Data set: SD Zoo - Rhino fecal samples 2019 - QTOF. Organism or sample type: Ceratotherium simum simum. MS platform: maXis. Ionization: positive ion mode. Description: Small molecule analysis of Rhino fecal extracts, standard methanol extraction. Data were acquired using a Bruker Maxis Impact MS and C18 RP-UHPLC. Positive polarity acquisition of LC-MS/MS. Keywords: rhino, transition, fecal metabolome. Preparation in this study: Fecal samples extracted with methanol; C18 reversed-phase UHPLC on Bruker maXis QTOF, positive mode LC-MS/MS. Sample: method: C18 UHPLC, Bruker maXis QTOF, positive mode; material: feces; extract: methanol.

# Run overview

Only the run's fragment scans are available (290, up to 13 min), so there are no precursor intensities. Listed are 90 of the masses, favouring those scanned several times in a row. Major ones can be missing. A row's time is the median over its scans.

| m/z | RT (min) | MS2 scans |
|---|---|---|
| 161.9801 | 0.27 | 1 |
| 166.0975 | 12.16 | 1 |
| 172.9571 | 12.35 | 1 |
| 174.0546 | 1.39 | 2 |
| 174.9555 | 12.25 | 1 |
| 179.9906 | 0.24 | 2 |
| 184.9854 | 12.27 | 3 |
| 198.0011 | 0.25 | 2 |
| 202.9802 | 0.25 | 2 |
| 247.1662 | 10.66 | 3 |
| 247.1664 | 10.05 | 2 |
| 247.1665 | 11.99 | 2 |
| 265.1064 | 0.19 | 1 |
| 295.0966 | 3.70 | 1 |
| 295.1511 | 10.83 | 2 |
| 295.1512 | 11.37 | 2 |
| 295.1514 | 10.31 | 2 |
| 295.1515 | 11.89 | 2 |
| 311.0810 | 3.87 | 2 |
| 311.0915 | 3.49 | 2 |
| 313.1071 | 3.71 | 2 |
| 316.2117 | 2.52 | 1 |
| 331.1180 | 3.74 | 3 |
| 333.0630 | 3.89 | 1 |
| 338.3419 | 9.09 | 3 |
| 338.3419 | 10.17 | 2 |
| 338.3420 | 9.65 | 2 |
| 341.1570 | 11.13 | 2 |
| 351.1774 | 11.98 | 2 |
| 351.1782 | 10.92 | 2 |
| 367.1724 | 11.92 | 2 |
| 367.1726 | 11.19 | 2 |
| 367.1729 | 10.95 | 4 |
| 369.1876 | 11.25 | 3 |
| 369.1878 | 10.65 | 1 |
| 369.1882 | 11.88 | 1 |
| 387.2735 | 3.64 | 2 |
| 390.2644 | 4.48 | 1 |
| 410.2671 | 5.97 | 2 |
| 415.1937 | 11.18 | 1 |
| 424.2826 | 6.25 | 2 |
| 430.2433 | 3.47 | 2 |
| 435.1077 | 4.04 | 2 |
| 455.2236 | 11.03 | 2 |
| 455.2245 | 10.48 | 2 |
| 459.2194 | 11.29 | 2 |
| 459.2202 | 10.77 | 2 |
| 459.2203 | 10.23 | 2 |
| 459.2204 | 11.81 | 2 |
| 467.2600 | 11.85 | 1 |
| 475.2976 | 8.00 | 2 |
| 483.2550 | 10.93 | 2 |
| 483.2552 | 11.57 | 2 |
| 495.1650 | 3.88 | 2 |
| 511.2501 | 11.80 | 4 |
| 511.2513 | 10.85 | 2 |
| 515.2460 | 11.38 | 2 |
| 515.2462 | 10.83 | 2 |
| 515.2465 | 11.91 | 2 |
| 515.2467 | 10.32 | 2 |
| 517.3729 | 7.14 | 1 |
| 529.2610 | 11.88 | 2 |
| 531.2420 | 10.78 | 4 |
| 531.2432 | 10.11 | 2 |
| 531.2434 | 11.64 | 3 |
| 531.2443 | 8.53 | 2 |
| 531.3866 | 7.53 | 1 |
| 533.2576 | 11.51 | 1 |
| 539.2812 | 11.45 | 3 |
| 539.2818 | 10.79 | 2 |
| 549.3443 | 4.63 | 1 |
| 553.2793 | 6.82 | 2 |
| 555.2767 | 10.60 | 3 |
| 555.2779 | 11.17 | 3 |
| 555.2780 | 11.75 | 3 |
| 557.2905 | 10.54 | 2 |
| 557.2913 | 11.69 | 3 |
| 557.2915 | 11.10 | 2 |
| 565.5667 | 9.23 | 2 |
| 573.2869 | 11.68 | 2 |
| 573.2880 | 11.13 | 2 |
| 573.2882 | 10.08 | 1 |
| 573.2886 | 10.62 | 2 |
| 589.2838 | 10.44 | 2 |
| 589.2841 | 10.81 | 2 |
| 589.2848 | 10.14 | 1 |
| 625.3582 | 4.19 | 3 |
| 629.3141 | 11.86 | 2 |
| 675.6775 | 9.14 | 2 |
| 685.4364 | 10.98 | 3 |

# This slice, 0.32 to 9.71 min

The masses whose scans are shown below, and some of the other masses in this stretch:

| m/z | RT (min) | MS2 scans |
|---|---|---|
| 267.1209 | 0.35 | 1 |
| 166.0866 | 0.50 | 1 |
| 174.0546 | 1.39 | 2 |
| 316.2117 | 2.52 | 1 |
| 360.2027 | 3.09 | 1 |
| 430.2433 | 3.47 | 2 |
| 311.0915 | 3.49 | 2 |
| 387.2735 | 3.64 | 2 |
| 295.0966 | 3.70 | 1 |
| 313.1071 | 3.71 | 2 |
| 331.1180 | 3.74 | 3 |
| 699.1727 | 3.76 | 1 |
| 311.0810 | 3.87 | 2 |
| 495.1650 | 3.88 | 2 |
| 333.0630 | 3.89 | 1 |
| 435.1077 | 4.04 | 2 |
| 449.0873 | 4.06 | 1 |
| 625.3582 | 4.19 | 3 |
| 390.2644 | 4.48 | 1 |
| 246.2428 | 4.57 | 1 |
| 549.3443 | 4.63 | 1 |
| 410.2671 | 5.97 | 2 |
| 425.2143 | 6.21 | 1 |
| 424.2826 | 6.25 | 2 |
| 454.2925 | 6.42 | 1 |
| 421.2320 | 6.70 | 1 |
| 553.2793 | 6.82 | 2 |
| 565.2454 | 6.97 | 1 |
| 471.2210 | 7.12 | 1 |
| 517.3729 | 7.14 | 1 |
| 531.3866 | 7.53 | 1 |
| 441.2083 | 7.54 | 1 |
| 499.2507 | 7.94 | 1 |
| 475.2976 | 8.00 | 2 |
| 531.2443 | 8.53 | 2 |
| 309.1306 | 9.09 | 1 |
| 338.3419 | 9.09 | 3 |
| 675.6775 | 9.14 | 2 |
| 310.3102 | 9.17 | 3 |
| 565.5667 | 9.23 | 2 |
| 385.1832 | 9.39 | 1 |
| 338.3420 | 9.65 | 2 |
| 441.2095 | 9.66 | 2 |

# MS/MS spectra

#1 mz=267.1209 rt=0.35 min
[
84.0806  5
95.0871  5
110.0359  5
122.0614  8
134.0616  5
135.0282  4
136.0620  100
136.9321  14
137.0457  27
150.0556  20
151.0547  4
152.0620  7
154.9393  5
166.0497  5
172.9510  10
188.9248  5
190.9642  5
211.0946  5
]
C10H15N6O3+; most likely C10H14N6O3 as [M+H]+. No structure assigned.
Ranked candidates for C10H14N6O3 [M+H]+: 2'-Amino-2'-deoxyadenosine, Nc1ncnc2c1ncn2C1OC(CO)C(O)C1N (0.19) | 2-(aminomethyl)-5-(6-aminopurin-9-yl)oxolane-3,4-diol, NCC1OC(n2cnc3c(N)ncnc32)C(O)C1O (0.11) | 3'-Amino-3'-deoxyadenosine, Nc1ncnc2c1ncn2C1OC(CO)C(N)C1O (0.09) | something else (0.61)
Assigned peaks: m/z 84.0806 C5H10N+ | m/z 110.0359 C4H4N3O+ | m/z 122.0614 C7H8NO+ | m/z 136.0620 C5H6N5+ | m/z 211.0946 C7H11N6O2+ (C3H4O lost)

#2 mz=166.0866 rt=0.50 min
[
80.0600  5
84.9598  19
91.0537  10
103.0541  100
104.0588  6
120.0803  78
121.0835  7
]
[M+H]+ of C9H11NO2: Phenylalanine, NC(Cc1ccccc1)C(=O)O. Likely class: Carboxylic acids and derivatives.
Ranked candidates for C9H11NO2 [M+H]+: Phenylalanine, NC(Cc1ccccc1)C(=O)O (0.91) | something else (0.09)
Assigned peaks: m/z 91.0537 C7H7+ benzyl/tropylium | m/z 103.0541 C8H7+ (CH5NO2 lost) | m/z 120.0803 C8H10N+ phenylalanine immonium

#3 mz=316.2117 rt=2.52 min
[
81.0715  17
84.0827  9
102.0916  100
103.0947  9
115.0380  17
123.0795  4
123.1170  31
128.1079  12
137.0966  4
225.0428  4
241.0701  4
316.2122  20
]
C16H30NO5+; most likely C16H29NO5 as [M+H]+. No structure assigned. Likely class: Fatty Acyls.
Ranked candidates for C16H29NO5 [M+H]+: COC(=O)CCC(=O)OCCN1C(C)(C)CC(O)CC1(C)C (0.11) | CC1(C)CC(OC(=O)CCCC(=O)O)CC(C)(C)N1CCO (in silico) (0.03) | COC(=O)CCC(=O)OC1CC(C)(C)N(CCO)C(C)(C)C1 (in silico) (0.03) | something else (0.83)
Assigned peaks: m/z 102.0916 C5H12NO+ | m/z 115.0380 C5H7O3+ | m/z 123.1170 C9H15+ | m/z 128.1079 C7H14NO+ | m/z 316.2122 precursor

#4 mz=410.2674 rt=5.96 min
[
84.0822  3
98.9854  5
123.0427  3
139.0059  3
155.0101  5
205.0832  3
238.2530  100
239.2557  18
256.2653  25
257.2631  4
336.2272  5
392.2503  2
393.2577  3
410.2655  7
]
C19H41NO6P+; most likely C19H40NO6P as [M+H]+. No structure assigned. This scan alone may not settle the call.
Assigned peaks: m/z 98.9854 H4O4P+ | m/z 155.0101 C3H8O5P+ | m/z 238.2530 C16H32N+ | m/z 256.2653 C16H34NO+ | m/z 410.2655 precursor

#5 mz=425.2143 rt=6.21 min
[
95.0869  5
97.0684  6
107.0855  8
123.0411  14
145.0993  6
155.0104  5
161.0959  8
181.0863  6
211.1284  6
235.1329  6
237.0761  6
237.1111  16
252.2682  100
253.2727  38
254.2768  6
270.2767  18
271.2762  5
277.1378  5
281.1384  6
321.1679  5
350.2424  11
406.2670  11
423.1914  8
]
Best ion formula, uncertain: C20H34NaO8+. This spectrum alone may not be enough to confirm it. Some main peaks are unassigned, so the spectrum may be mixed.

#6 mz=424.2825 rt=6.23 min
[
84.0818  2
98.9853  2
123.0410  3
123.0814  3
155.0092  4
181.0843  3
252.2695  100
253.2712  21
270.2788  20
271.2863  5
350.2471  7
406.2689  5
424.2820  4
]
Probably LPE O-15:1, C20H42NO6P, as [M+H]+.
Assigned peaks: m/z 252.2695 C17H34N+ | m/z 270.2788 C17H36NO+ | m/z 350.2471 C17H37NO4P+ (C3H6O2 lost) | m/z 406.2689 C20H41NO5P+ (H2O lost) | m/z 424.2820 precursor

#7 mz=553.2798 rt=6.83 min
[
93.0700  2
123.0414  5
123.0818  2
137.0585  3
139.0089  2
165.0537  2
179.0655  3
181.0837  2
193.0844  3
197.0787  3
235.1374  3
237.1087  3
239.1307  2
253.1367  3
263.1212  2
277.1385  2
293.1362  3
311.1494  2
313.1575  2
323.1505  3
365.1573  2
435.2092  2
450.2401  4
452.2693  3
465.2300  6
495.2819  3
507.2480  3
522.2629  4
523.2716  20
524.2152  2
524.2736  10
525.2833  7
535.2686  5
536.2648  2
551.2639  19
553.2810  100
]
Best ion formula, uncertain: C30H42NaO8+. This scan alone may not settle the call.
Assigned peaks: m/z 93.0700 C7H9+ | m/z 123.0818 C8H11O+ | m/z 311.1494 C16H23O6+ | m/z 313.1575 C21H22NaO+ | m/z 323.1505 C17H23O6+ | m/z 465.2300 C28H33O6+ | m/z 525.2833 C29H42NaO7+ (CO lost) | m/z 535.2686 C30H40NaO7+ (H2O lost) | m/z 553.2810 precursor

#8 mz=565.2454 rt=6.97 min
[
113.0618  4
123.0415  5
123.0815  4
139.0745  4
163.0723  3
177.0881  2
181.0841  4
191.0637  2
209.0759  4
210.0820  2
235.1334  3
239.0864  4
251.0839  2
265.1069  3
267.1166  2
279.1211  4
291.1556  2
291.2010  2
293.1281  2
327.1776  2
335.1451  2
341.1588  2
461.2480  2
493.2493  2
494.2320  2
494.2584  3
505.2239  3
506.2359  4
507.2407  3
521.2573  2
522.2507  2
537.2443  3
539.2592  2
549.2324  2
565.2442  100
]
Best ion formula, uncertain: C33H33N4O5+. Likely class: Tetrapyrroles and derivatives. This scan alone may not settle the call.
Assigned peaks: m/z 123.0815 C8H11O+ | m/z 139.0745 C8H11O2+ | m/z 163.0723 C5H11N2O4+ | m/z 239.0864 C19H11+ | m/z 251.0839 C20H11+ | m/z 293.1281 C18H17N2O2+ | m/z 335.1451 C25H19O+ | m/z 341.1588 C18H21N4O3+ | m/z 493.2493 C32H33N2O3+ (CN2O2 lost) | m/z 494.2320 C32H32NO4+ (CHN3O lost) | m/z 505.2239 C31H29N4O3+ (C2H4O2 lost) | m/z 507.2407 C31H31N4O3+ (C2H2O2 lost) | m/z 521.2573 C32H33N4O3+ (CO2 lost) | m/z 565.2442 precursor

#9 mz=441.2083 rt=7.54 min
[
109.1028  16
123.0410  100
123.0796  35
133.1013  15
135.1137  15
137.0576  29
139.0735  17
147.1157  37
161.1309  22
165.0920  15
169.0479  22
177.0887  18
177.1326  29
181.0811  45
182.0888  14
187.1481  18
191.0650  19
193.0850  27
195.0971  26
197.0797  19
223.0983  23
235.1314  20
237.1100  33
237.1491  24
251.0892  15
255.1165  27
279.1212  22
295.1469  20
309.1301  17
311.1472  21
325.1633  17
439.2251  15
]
C20H34NaO9+; most likely C20H34O9 as [M+Na]+. No structure assigned. This scan alone may not settle the call.
Assigned peaks: m/z 123.0796 C8H11O+ | m/z 133.1013 C10H13+ | m/z 139.0735 C6H12NaO2+ | m/z 165.0920 C10H13O2+ | m/z 169.0479 C6H10NaO4+ | m/z 187.1481 C14H19+ | m/z 237.1491 C14H21O3+ | m/z 251.0892 C11H16NaO5+ | m/z 279.1212 C13H20NaO5+ | m/z 309.1301 C14H22NaO6+

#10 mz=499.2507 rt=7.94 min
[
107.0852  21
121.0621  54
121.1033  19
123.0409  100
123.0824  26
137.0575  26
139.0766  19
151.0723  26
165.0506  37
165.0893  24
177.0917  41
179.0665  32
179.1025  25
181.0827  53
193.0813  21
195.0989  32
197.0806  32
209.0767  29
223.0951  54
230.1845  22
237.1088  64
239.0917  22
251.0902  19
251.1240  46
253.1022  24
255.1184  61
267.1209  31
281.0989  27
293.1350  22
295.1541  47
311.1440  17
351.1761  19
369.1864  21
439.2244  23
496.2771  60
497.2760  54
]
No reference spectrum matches. No confident formula. Small ions: 139.0766 C8H11O2+, 107.0852 C8H11+.

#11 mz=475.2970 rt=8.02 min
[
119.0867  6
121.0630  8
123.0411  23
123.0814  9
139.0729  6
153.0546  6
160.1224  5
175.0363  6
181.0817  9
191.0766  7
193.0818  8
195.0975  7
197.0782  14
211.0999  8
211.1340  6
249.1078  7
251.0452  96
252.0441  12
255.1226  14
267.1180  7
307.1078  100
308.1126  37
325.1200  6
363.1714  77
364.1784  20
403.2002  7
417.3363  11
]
C28H44O4P+; most likely C28H43O4P as [M+H]+. No structure assigned.
Ranked candidates for C28H43O4P [M+H]+: bis(2,4-ditert-butylphenyl) hydrogen phosphate, CC(C)(C)c1ccc(OP(=O)(O)Oc2ccc(C(C)(C)C)cc2C(C)(C)C)c(C(C)(C)C)c1 (0.44) | bis(2,6-ditert-butylphenyl) hydrogen phosphate, CC(C)(C)c1cccc(C(C)(C)C)c1OP(=O)(O)Oc1c(C(C)(C)C)cccc1C(C)(C)C (0.07) | bis(4-tert-butylphenyl) 2-ethylhexyl phosphate, CCCCC(CC)COP(=O)(Oc1ccc(C(C)(C)C)cc1)Oc1ccc(C(C)(C)C)cc1 (0.04) | CC(C)(C)CC(C)(C)c1ccc(OP(=O)(O)Oc2ccc(C(C)(C)CC(C)(C)C)cc2)cc1 (0.03) | something else (0.42)
Assigned peaks: m/z 119.0867 C9H11+ | m/z 123.0814 C8H11O+ | m/z 251.0452 C12H12O4P+ | m/z 307.1078 C16H20O4P+ | m/z 363.1714 C20H28O4P+

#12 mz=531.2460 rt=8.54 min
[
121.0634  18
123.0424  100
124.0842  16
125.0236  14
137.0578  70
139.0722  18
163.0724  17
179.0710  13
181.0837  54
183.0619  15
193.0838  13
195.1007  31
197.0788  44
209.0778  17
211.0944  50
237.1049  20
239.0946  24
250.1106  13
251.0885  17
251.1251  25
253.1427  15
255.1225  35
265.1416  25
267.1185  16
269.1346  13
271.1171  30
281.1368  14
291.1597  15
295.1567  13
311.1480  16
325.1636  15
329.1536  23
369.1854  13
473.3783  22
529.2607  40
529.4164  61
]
Best ion formula, uncertain: C25H39O12+. This scan alone may not settle the call. Some main peaks are unassigned, so the spectrum may be mixed.

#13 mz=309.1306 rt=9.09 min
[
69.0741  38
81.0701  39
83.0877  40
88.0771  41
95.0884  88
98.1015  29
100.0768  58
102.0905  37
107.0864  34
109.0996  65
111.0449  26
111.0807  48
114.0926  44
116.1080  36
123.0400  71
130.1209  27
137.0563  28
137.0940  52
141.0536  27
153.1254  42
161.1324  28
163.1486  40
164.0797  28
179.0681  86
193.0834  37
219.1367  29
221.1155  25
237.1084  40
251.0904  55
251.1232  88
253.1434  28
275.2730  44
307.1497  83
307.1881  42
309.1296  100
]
Best ion formula, uncertain: C14H22NaO6+. This scan alone may not settle the call.

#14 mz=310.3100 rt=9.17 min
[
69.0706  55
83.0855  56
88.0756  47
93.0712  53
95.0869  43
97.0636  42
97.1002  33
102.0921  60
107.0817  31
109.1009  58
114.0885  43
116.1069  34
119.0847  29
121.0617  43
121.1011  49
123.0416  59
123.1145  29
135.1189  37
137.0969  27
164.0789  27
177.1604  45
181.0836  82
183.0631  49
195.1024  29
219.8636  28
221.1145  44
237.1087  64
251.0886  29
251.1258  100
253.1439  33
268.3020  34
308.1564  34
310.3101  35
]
Best ion formula, uncertain: C20H40NO+. This scan alone may not settle the call.

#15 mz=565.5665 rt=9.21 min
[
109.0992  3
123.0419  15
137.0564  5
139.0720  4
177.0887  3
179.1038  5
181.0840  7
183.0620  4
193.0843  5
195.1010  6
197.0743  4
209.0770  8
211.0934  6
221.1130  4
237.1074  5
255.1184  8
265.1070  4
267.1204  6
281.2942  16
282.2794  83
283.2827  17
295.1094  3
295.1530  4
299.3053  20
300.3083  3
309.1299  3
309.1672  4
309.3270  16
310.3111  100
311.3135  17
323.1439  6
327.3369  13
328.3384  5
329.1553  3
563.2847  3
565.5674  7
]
[M+H]+ of C36H72N2O2; probably N-[2-(hexadecanoylamino)ethyl]octadecanamide, CCCCCCCCCCCCCCCCCC(=O)NCCNC(=O)CCCCCCCCCCCCCCC or a near isomer. Likely class: Fatty Acyls.
Assigned peaks: m/z 281.2942 C18H37N2+ | m/z 282.2794 C18H36NO+ | m/z 299.3053 C18H39N2O+ | m/z 309.3270 C20H41N2+ | m/z 310.3111 C20H40NO+ | m/z 327.3369 C20H43N2O+ | m/z 565.5674 precursor

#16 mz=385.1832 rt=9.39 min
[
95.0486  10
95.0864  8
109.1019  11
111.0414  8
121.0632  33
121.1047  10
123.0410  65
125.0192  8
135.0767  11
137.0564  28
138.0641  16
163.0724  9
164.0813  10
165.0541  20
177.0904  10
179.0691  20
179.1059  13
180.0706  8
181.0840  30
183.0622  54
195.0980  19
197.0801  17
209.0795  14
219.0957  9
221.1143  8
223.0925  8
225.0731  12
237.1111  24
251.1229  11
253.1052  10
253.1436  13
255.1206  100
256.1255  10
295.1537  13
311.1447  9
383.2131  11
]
Best ion formula, uncertain: C17H30NaO8+.
Assigned peaks: m/z 95.0486 C6H7O+ | m/z 95.0864 C7H11+ | m/z 109.1019 C8H13+ | m/z 111.0414 C4H8NaO2+ | m/z 163.0724 C8H12NaO2+ | m/z 221.1143 C11H18NaO3+ | m/z 225.0731 C9H14NaO5+ | m/z 253.1052 C11H18NaO5+ | m/z 311.1447 C14H24NaO6+ (C3H6O2 lost)

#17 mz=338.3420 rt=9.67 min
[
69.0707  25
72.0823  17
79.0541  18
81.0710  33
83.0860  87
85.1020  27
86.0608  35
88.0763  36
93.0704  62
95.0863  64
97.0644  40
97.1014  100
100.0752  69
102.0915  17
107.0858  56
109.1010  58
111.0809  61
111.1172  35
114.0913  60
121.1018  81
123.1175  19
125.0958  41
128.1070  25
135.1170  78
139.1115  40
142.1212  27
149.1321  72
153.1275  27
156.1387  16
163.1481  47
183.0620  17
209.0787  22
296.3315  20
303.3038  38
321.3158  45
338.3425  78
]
C22H44NO+; most likely C22H43NO as [M+H]+. No structure assigned. Likely class: Fatty Acyls.
Assigned peaks: m/z 69.0707 C5H9+ | m/z 79.0541 C6H7+ | m/z 81.0710 C6H9+ | m/z 83.0860 C6H11+ | m/z 85.1020 C6H13+ | m/z 86.0608 C4H8NO+ | m/z 88.0763 C4H10NO+ | m/z 93.0704 C7H9+ | m/z 95.0863 C7H11+ | m/z 97.0644 C6H9O+ | m/z 97.1014 C7H13+ | m/z 100.0752 C5H10NO+ | m/z 102.0915 C5H12NO+ | m/z 107.0858 C8H11+ | m/z 109.1010 C8H13+ | m/z 111.0809 C7H11O+ | m/z 111.1172 C8H15+ | m/z 114.0913 C6H12NO+ | m/z 121.1018 C9H13+ | m/z 123.1175 C9H15+ | m/z 125.0958 C8H13O+ | m/z 128.1070 C7H14NO+ | m/z 135.1170 C10H15+ | m/z 139.1115 C9H15O+ | m/z 149.1321 C11H17+ | m/z 153.1275 C10H17O+ | m/z 156.1387 C9H18NO+ | m/z 163.1481 C12H19+ | m/z 296.3315 C20H42N+ (C2H2O lost) | m/z 303.3038 C22H39+ (H2O + NH3 lost) | m/z 321.3158 C22H41O+ (NH3 lost) | m/z 338.3425 precursor

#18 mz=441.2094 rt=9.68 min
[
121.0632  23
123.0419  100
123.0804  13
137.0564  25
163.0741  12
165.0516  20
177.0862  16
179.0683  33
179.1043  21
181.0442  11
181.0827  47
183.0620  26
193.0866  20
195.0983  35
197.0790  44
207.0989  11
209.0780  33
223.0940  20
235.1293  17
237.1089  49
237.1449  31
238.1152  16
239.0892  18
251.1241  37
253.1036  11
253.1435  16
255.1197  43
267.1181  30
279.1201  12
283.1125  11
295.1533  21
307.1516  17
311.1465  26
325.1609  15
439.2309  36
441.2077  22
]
C20H34NaO9+; most likely C20H34O9 as [M+Na]+. No structure assigned. This scan alone may not settle the call.
Assigned peaks: m/z 123.0804 C8H11O+ | m/z 163.0741 C8H12NaO2+ | m/z 207.0989 C10H16NaO3+ | m/z 237.1449 C12H22NaO3+ | m/z 239.0892 C10H16NaO5+ | m/z 251.1241 C12H20NaO4+ | m/z 253.1036 C11H18NaO5+ | m/z 279.1201 C13H20NaO5+ | m/z 307.1516 C15H24NaO5+ | m/z 311.1465 C14H24NaO6+ | m/z 325.1609 C15H26NaO6+ | m/z 441.2077 precursor

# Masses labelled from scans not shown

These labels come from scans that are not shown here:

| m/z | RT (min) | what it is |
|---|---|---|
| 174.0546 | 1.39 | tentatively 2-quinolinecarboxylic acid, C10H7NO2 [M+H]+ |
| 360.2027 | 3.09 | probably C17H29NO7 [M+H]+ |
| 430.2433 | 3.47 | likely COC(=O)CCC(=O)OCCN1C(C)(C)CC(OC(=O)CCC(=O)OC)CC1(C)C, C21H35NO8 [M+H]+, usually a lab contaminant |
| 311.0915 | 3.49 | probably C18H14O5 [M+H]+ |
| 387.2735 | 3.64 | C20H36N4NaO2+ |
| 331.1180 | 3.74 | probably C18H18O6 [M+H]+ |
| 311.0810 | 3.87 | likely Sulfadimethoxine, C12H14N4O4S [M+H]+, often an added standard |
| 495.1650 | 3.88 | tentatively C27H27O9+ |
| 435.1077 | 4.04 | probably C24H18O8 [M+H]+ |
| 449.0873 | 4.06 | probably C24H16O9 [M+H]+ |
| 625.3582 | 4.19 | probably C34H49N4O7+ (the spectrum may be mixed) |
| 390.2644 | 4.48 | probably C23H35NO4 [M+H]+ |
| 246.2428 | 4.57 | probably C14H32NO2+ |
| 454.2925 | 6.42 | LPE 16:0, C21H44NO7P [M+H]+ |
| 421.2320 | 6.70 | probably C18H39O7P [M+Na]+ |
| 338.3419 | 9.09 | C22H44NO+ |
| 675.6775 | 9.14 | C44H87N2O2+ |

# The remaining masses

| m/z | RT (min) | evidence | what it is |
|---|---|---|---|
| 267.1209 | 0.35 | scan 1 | probably C10H14N6O3 [M+H]+ |
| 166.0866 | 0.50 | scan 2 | Phenylalanine, C9H11NO2 [M+H]+ |
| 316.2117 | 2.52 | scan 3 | probably C16H29NO5 [M+H]+ |
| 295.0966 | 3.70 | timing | probably [M+H-2H2O]+ of the molecule that gives 331.1180 (C18H18O6) |
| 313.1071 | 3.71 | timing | probably [M+H-H2O]+ of the molecule that gives 331.1180 (C18H18O6) |
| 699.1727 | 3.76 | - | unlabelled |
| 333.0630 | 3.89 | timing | probably [M+Na]+ of the molecule that gives 311.0810 (likely Sulfadimethoxine), often an added standard |
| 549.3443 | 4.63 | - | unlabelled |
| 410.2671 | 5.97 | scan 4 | probably C19H40NO6P [M+H]+ |
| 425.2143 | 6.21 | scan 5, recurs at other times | tentatively C20H34NaO8+ (the spectrum may be mixed) (perhaps background, or a peak's tail) |
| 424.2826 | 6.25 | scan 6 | likely LPE O-15:1, C20H42NO6P [M+H]+ |
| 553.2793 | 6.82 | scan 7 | tentatively C30H42NaO8+ |
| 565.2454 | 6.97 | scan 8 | tentatively C33H33N4O5+ |
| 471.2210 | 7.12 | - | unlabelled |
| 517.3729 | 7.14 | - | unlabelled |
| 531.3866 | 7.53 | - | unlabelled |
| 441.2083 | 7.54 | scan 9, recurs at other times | probably C20H34O9 [M+Na]+ (perhaps background, or a peak's tail) |
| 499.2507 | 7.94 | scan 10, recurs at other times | unlabelled (perhaps background, or a peak's tail) |
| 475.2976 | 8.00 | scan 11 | probably C28H43O4P [M+H]+ |
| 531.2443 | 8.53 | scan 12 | tentatively C25H39O12+ (the spectrum may be mixed) |
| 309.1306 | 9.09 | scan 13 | tentatively C14H22NaO6+ |
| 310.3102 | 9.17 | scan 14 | tentatively C20H40NO+ |
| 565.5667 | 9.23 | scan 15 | likely N-[2-(hexadecanoylamino)ethyl]octadecanamide or an isomer, C36H72N2O2 [M+H]+, usually a lab contaminant |
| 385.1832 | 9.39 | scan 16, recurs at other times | tentatively C17H30NaO8+ (perhaps background, or a peak's tail) |
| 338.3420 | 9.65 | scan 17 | probably C22H43NO [M+H]+ |
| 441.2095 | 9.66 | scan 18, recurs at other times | probably C20H34O9 [M+Na]+ (perhaps background, or a peak's tail) |

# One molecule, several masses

- At 3.74 min, 3 masses probably come from one molecule, C18H18O6: 331.1180 [M+H]+, 313.1071 [M+H-H2O]+ and 295.0966 [M+H-2H2O]+.
- At 3.87 min, 2 masses probably come from one molecule, likely Sulfadimethoxine (C12H14N4O4S), often an added standard: 311.0810 [M+H]+ and 333.0630 [M+Na]+.